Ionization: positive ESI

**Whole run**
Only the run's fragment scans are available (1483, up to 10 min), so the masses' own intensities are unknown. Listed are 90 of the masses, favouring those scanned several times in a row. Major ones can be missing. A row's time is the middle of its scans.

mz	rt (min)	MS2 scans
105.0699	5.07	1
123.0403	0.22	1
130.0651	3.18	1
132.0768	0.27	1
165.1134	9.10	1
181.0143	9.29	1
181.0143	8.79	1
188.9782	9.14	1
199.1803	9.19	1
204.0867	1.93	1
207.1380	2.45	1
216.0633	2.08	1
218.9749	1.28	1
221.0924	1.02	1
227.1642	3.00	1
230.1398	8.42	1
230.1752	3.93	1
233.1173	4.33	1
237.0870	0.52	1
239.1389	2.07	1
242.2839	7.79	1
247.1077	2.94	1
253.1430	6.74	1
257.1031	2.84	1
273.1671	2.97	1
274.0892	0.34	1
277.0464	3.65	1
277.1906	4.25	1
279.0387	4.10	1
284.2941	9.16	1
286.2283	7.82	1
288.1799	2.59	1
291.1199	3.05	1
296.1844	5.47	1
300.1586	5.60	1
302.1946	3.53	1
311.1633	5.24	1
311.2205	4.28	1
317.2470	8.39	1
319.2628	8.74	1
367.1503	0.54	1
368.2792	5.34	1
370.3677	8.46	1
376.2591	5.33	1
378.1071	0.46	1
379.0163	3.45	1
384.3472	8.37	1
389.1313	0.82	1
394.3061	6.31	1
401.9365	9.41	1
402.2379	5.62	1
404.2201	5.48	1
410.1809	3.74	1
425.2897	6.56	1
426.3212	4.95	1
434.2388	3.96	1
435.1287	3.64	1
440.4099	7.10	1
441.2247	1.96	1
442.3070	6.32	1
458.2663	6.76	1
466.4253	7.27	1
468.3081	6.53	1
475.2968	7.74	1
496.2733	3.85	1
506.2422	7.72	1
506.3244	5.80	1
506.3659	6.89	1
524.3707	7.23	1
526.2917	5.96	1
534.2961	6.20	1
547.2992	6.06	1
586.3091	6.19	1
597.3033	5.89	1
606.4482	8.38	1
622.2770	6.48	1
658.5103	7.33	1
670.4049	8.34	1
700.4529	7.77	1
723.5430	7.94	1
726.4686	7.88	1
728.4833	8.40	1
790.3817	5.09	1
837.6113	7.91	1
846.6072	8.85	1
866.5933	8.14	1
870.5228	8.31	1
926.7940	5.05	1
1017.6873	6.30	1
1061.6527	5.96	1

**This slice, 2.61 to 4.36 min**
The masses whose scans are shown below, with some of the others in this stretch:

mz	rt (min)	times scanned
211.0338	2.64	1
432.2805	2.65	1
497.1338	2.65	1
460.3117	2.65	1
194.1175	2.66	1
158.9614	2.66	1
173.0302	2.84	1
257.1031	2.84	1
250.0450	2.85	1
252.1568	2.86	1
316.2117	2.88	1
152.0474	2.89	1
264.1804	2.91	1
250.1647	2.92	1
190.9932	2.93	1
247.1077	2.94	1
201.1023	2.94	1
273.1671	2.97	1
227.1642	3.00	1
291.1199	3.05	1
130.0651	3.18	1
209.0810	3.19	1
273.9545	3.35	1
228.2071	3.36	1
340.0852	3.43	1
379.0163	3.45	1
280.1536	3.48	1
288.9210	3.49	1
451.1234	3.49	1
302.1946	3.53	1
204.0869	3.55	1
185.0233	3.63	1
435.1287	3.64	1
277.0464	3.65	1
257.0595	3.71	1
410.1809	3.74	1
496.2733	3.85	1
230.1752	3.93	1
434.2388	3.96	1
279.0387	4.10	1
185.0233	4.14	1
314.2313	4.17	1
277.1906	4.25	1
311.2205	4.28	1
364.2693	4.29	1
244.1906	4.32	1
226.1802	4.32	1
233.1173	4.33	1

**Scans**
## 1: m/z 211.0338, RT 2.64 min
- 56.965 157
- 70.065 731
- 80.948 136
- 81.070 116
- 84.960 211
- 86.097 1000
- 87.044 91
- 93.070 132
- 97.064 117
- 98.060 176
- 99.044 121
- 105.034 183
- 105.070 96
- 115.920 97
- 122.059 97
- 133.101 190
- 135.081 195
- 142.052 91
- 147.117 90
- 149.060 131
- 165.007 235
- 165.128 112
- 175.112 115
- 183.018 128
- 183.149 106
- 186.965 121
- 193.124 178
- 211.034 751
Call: Small ions: 87.044 C4H7O2+. No confident formula. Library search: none.

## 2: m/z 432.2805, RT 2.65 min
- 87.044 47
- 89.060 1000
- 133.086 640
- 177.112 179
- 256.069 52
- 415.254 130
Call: Likely Nonaethylene glycol, OCCOCCOCCOCCOCCOCCOCCOCCOCCO (C18H38O10, [M+NH4]+). Confidence 0.71. Class: Organooxygen compounds.
Assigned peaks:
415.254 C18H39O10+
177.112 C8H17O4+ (*CCOCCOCCOCCO)
133.086 C6H13O3+ (*CCOCCOCCO)
89.060 C4H9O2+ (*CCOCCO)
87.044 C4H7O2+
Structure candidates for C18H38O10 [M+NH4]+, most likely first:
Nonaethylene glycol, OCCOCCOCCOCCOCCOCCOCCOCCOCCO 0.71
something else 0.29

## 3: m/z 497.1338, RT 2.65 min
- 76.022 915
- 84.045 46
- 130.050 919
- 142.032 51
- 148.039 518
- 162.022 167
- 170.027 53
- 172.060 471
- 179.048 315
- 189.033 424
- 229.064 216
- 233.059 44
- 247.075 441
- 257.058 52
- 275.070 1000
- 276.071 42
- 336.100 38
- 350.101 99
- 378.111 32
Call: Ion C20H25N4O9S+, likely [M+H]+ of C20H24N4O9S; structure open. Confidence 0.80. Class: Carboxylic acids and derivatives.
Assigned peaks:
350.101 C12H20N3O7S+
233.059 C8H13N2O4S+
179.048 C5H11N2O3S+
172.060 C7H10NO4+
170.027 C7H8NO2S+
162.022 C5H8NO3S+
148.039 C8H6NO2+
142.032 C6H8NOS+
130.050 C5H8NO3+
84.045 C4H6NO+
76.022 C2H6NS+

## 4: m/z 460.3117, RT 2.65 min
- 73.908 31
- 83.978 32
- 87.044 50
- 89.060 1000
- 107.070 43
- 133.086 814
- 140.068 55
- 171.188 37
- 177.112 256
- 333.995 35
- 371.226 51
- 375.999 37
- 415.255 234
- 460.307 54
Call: Tentatively PEG-10EO, CCOCCOCCOCCOCCOCCOCCOCCOCCOCCO (C20H42O10, [M+NH4]+). Confidence 0.53. Class: Organooxygen compounds.
Assigned peaks:
460.307 precursor
415.255 C18H39O10+
371.226 C16H35O9+
177.112 C8H17O4+
133.086 C6H13O3+
107.070 C4H11O3+
89.060 C4H9O2+
87.044 C4H7O2+
Structure candidates for C20H42O10 [M+NH4]+, most likely first:
PEG-10EO, CCOCCOCCOCCOCCOCCOCCOCCOCCOCCO 0.53
something else 0.47

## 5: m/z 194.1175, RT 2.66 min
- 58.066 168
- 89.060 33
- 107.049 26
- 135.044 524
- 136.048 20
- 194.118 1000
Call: Tentatively (4-carboxyphenyl)methyl-trimethylazanium, C[N+](C)(C)Cc1ccc(C(=O)O)cc1 (C11H16NO2, [M]+). Confidence 0.58.
Assigned peaks:
194.118 precursor
135.044 C8H7O2+
107.049 C7H7O+
58.066 C3H8N+
Structure candidates for C11H16NO2 [M]+, most likely first:
(4-carboxyphenyl)methyl-trimethylazanium, C[N+](C)(C)Cc1ccc(C(=O)O)cc1 0.58
(3-carboxyphenyl)methyl-trimethylazanium, C[N+](C)(C)Cc1cccc(C(=O)O)c1 0.06
something else 0.36

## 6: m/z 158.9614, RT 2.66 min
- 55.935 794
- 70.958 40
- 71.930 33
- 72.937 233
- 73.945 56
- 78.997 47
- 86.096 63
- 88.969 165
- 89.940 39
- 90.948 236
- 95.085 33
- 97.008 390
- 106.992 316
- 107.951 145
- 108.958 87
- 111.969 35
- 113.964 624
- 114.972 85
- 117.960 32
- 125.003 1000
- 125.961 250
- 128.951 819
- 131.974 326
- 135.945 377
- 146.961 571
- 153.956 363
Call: Reads as salt cluster ion. Confidence 0.80.

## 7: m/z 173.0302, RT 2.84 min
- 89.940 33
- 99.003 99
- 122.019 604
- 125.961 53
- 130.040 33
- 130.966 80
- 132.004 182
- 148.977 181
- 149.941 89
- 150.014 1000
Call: Reads as inorganic or metal-containing ion. This scan alone may not settle the call. Confidence 0.78.

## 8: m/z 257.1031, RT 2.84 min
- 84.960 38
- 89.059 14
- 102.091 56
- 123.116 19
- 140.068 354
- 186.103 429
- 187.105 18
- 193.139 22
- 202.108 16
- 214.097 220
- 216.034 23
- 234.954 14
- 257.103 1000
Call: Likely Lumiflavin, Cc1cc2nc3c(O)nc(=O)nc-3n(C)c2cc1C (C13H12N4O2, [M+H]+). Confidence 0.80. Class: Pteridines and derivatives.
Assigned peaks:
257.103 precursor
214.097 C12H12N3O+
186.103 C11H12N3+
Structure candidates for C13H12N4O2 [M+H]+, most likely first:
Lumiflavin, Cc1cc2nc3c(O)nc(=O)nc-3n(C)c2cc1C 0.80
something else 0.20

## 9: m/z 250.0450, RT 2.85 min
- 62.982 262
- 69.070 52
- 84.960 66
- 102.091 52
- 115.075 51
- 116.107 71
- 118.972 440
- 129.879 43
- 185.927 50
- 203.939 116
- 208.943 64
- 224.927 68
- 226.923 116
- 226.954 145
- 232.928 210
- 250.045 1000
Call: Reads as inorganic or metal-containing ion. Confidence 0.80.

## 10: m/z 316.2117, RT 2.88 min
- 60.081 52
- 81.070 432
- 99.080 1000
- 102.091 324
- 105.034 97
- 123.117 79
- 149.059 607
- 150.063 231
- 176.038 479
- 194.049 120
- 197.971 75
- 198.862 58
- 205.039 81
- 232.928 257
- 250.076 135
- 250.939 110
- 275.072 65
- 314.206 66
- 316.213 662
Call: Tentative composition C16H30NO5+. The call may need more than this one scan. Confidence 0.78.
Assigned peaks:
316.213 precursor
149.059 C9H9O2+
123.117 C9H15+
105.034 C7H5O+
102.091 C5H12NO+
99.080 C6H11O+
81.070 C6H9+
60.081 C3H10N+

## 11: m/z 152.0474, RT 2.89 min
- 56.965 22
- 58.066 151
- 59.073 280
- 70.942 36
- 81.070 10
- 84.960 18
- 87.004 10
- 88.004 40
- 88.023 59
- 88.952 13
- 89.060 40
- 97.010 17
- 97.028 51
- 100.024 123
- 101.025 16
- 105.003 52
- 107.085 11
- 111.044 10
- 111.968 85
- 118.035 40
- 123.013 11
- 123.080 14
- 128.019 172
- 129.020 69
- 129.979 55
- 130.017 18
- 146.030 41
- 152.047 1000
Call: Tentative composition C6H11KNO+. Another ion of the same compound would help confirm this.

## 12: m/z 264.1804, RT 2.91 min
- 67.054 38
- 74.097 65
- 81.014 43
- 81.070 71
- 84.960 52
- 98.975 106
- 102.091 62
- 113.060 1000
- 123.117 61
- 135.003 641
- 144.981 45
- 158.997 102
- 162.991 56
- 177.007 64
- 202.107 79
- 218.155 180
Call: Ion C12H26NO5+, likely [M+NH4]+ of C12H22O5; structure open. Much of the strong signal is not assigned to this ion.

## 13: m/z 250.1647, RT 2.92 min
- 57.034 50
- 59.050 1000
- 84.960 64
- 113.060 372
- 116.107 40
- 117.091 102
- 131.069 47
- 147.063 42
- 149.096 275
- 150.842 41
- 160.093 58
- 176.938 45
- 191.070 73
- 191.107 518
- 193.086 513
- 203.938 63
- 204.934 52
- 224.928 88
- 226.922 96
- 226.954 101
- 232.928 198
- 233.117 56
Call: Ion C11H24NO5+, likely [M+NH4]+ of C11H20O5; structure open. Confidence 0.81.
Assigned peaks:
149.096 C10H13O+
117.091 C6H13O2+
113.060 C6H9O2+
59.050 C3H7O+
57.034 C3H5O+

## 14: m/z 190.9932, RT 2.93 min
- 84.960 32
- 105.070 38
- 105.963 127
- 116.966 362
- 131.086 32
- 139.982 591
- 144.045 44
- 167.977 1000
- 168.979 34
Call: Reads as inorganic or metal-containing ion. Confidence 0.80.

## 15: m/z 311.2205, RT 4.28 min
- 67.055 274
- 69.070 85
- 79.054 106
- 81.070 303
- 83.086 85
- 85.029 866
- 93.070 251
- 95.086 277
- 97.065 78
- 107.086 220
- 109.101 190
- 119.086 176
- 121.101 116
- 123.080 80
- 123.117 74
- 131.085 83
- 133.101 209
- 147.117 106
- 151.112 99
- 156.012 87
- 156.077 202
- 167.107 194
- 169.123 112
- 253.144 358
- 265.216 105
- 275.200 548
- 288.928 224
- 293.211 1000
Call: The ion is C18H31O4+. Confidence 0.99.
Assigned peaks:
293.211 C18H29O3+
275.200 C18H27O2+
265.216 C17H29O2+
253.144 C14H21O4+
169.123 C10H17O2+
167.107 C10H15O2+
151.112 C10H15O+
147.117 C11H15+
133.101 C10H13+
131.085 C10H11+
123.117 C9H15+
123.080 C8H11O+
121.101 C9H13+
119.086 C9H11+
109.101 C8H13+
107.086 C8H11+
97.065 C6H9O+
95.086 C7H11+
93.070 C7H9+
85.029 C4H5O2+
83.086 C6H11+
81.070 C6H9+
79.054 C6H7+
69.070 C5H9+
67.055 C5H7+

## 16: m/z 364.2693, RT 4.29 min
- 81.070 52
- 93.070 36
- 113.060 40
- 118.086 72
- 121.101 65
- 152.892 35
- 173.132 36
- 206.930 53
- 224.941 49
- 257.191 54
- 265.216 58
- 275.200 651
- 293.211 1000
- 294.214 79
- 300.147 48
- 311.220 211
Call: Ion C18H38NO6+, likely [M+NH4]+ of C18H34O6; structure open. Confidence 0.99. Class: Fatty Acyls.
Assigned peaks:
293.211 C18H29O3+
275.200 C18H27O2+
265.216 C17H29O2+
121.101 C9H13+
81.070 C6H9+
Structure candidates for C18H34O6 [M+NH4]+, most likely first:
Phloionic acid, O=C(O)CCCCCCCC(O)C(O)CCCCCCCC(=O)O 0.24
CCCCCC(O)C(O)C1OC1C(O)CCCCCCCC(=O)O 0.05
something else 0.71

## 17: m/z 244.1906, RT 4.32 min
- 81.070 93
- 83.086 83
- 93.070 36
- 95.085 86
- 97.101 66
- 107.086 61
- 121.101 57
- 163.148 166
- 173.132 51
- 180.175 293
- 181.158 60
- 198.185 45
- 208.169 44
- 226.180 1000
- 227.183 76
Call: Ion C13H26NO3+, likely [M+H]+ of C13H25NO3; structure open. Confidence 0.99. Class: Fatty Acyls.
Assigned peaks:
226.180 C13H24NO2+
208.169 C13H22NO+
198.185 C12H24NO+
181.158 C12H21O+
180.175 C12H22N+
173.132 C13H17+
163.148 C12H19+
121.101 C9H13+
107.086 C8H11+
97.101 C7H13+
95.085 C7H11+
83.086 C6H11+
81.070 C6H9+
Structure candidates for C13H25NO3 [M+H]+, most likely first:
13-amino-13-oxotridecanoic acid, NC(=O)CCCCCCCCCCCC(=O)O (in silico) 0.21
something else 0.79

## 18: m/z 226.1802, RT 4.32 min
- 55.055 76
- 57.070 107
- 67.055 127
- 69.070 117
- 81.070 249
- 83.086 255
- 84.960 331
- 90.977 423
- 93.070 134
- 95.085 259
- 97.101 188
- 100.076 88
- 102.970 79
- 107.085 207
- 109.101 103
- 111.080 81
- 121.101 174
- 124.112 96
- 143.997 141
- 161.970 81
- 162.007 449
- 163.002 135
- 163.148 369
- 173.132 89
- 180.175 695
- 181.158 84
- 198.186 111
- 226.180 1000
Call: Elutes with scan 17, and the two masses fit one molecule, C13H25NO3, as [M+H]+ there and [M+H-H2O]+ here. The ion is then C13H24NO2+.
Assigned peaks:
226.180 precursor
198.186 C12H24NO+
181.158 C12H21O+
180.175 C12H22N+
173.132 C13H17+
163.148 C12H19+
124.112 C8H14N+
121.101 C9H13+
111.080 C7H11O+
109.101 C8H13+
107.085 C8H11+
100.076 C5H10NO+
97.101 C7H13+
95.085 C7H11+
93.070 C7H9+
83.086 C6H11+
81.070 C6H9+
69.070 C5H9+
67.055 C5H7+
57.070 C4H9+
55.055 C4H7+

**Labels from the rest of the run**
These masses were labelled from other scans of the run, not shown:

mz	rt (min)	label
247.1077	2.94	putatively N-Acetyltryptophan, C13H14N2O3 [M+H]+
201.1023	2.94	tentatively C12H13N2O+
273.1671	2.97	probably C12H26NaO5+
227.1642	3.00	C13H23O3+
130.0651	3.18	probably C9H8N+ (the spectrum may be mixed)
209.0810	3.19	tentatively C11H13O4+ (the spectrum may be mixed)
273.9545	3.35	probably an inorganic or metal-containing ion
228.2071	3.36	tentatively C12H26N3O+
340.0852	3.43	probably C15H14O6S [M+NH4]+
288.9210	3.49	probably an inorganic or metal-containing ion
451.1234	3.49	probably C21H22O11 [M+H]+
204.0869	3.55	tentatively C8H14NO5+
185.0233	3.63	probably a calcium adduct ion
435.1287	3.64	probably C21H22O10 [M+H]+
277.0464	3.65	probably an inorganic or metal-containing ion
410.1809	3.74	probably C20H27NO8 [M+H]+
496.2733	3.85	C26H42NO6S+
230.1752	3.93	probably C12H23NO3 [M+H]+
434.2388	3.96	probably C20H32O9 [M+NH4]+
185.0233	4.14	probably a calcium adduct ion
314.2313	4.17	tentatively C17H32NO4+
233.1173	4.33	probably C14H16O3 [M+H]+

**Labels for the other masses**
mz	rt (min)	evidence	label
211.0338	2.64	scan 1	no label
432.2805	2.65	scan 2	likely Nonaethylene glycol, C18H38O10 [M+NH4]+, usually a lab contaminant
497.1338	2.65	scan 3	probably C20H24N4O9S [M+H]+
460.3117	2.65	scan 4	tentatively PEG-10EO, C20H42O10 [M+NH4]+, usually a lab contaminant
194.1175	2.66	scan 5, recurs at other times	tentatively (4-carboxyphenyl)methyl-trimethylazanium, C11H16NO2 [M]+, usually a lab contaminant (perhaps background, or a peak's tail)
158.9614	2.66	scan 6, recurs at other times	probably a salt cluster ion (perhaps background, or a peak's tail)
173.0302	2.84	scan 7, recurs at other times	probably an inorganic or metal-containing ion (perhaps background, or a peak's tail)
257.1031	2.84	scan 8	likely Lumiflavin, C13H12N4O2 [M+H]+
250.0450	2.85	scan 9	probably an inorganic or metal-containing ion
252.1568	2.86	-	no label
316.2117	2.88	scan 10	tentatively C16H30NO5+
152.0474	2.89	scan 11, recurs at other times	tentatively C6H11KNO+ (perhaps background, or a peak's tail)
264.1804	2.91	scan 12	probably C12H22O5 [M+NH4]+ (the spectrum may be mixed)
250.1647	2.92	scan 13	probably C11H20O5 [M+NH4]+
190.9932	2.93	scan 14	probably an inorganic or metal-containing ion
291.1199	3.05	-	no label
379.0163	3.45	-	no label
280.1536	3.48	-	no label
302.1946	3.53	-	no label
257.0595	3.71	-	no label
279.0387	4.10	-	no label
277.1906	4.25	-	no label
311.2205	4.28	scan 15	C18H31O4+
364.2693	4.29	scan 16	probably C18H34O6 [M+NH4]+
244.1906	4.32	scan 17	probably C13H25NO3 [M+H]+
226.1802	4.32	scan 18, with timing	probably [M+H-H2O]+ of the molecule that gives 244.1906 (C13H25NO3)

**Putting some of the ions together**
- At 4.32 min, 2 masses probably come from one molecule, C13H25NO3: 244.1906 [M+H]+ and 226.1802 [M+H-H2O]+.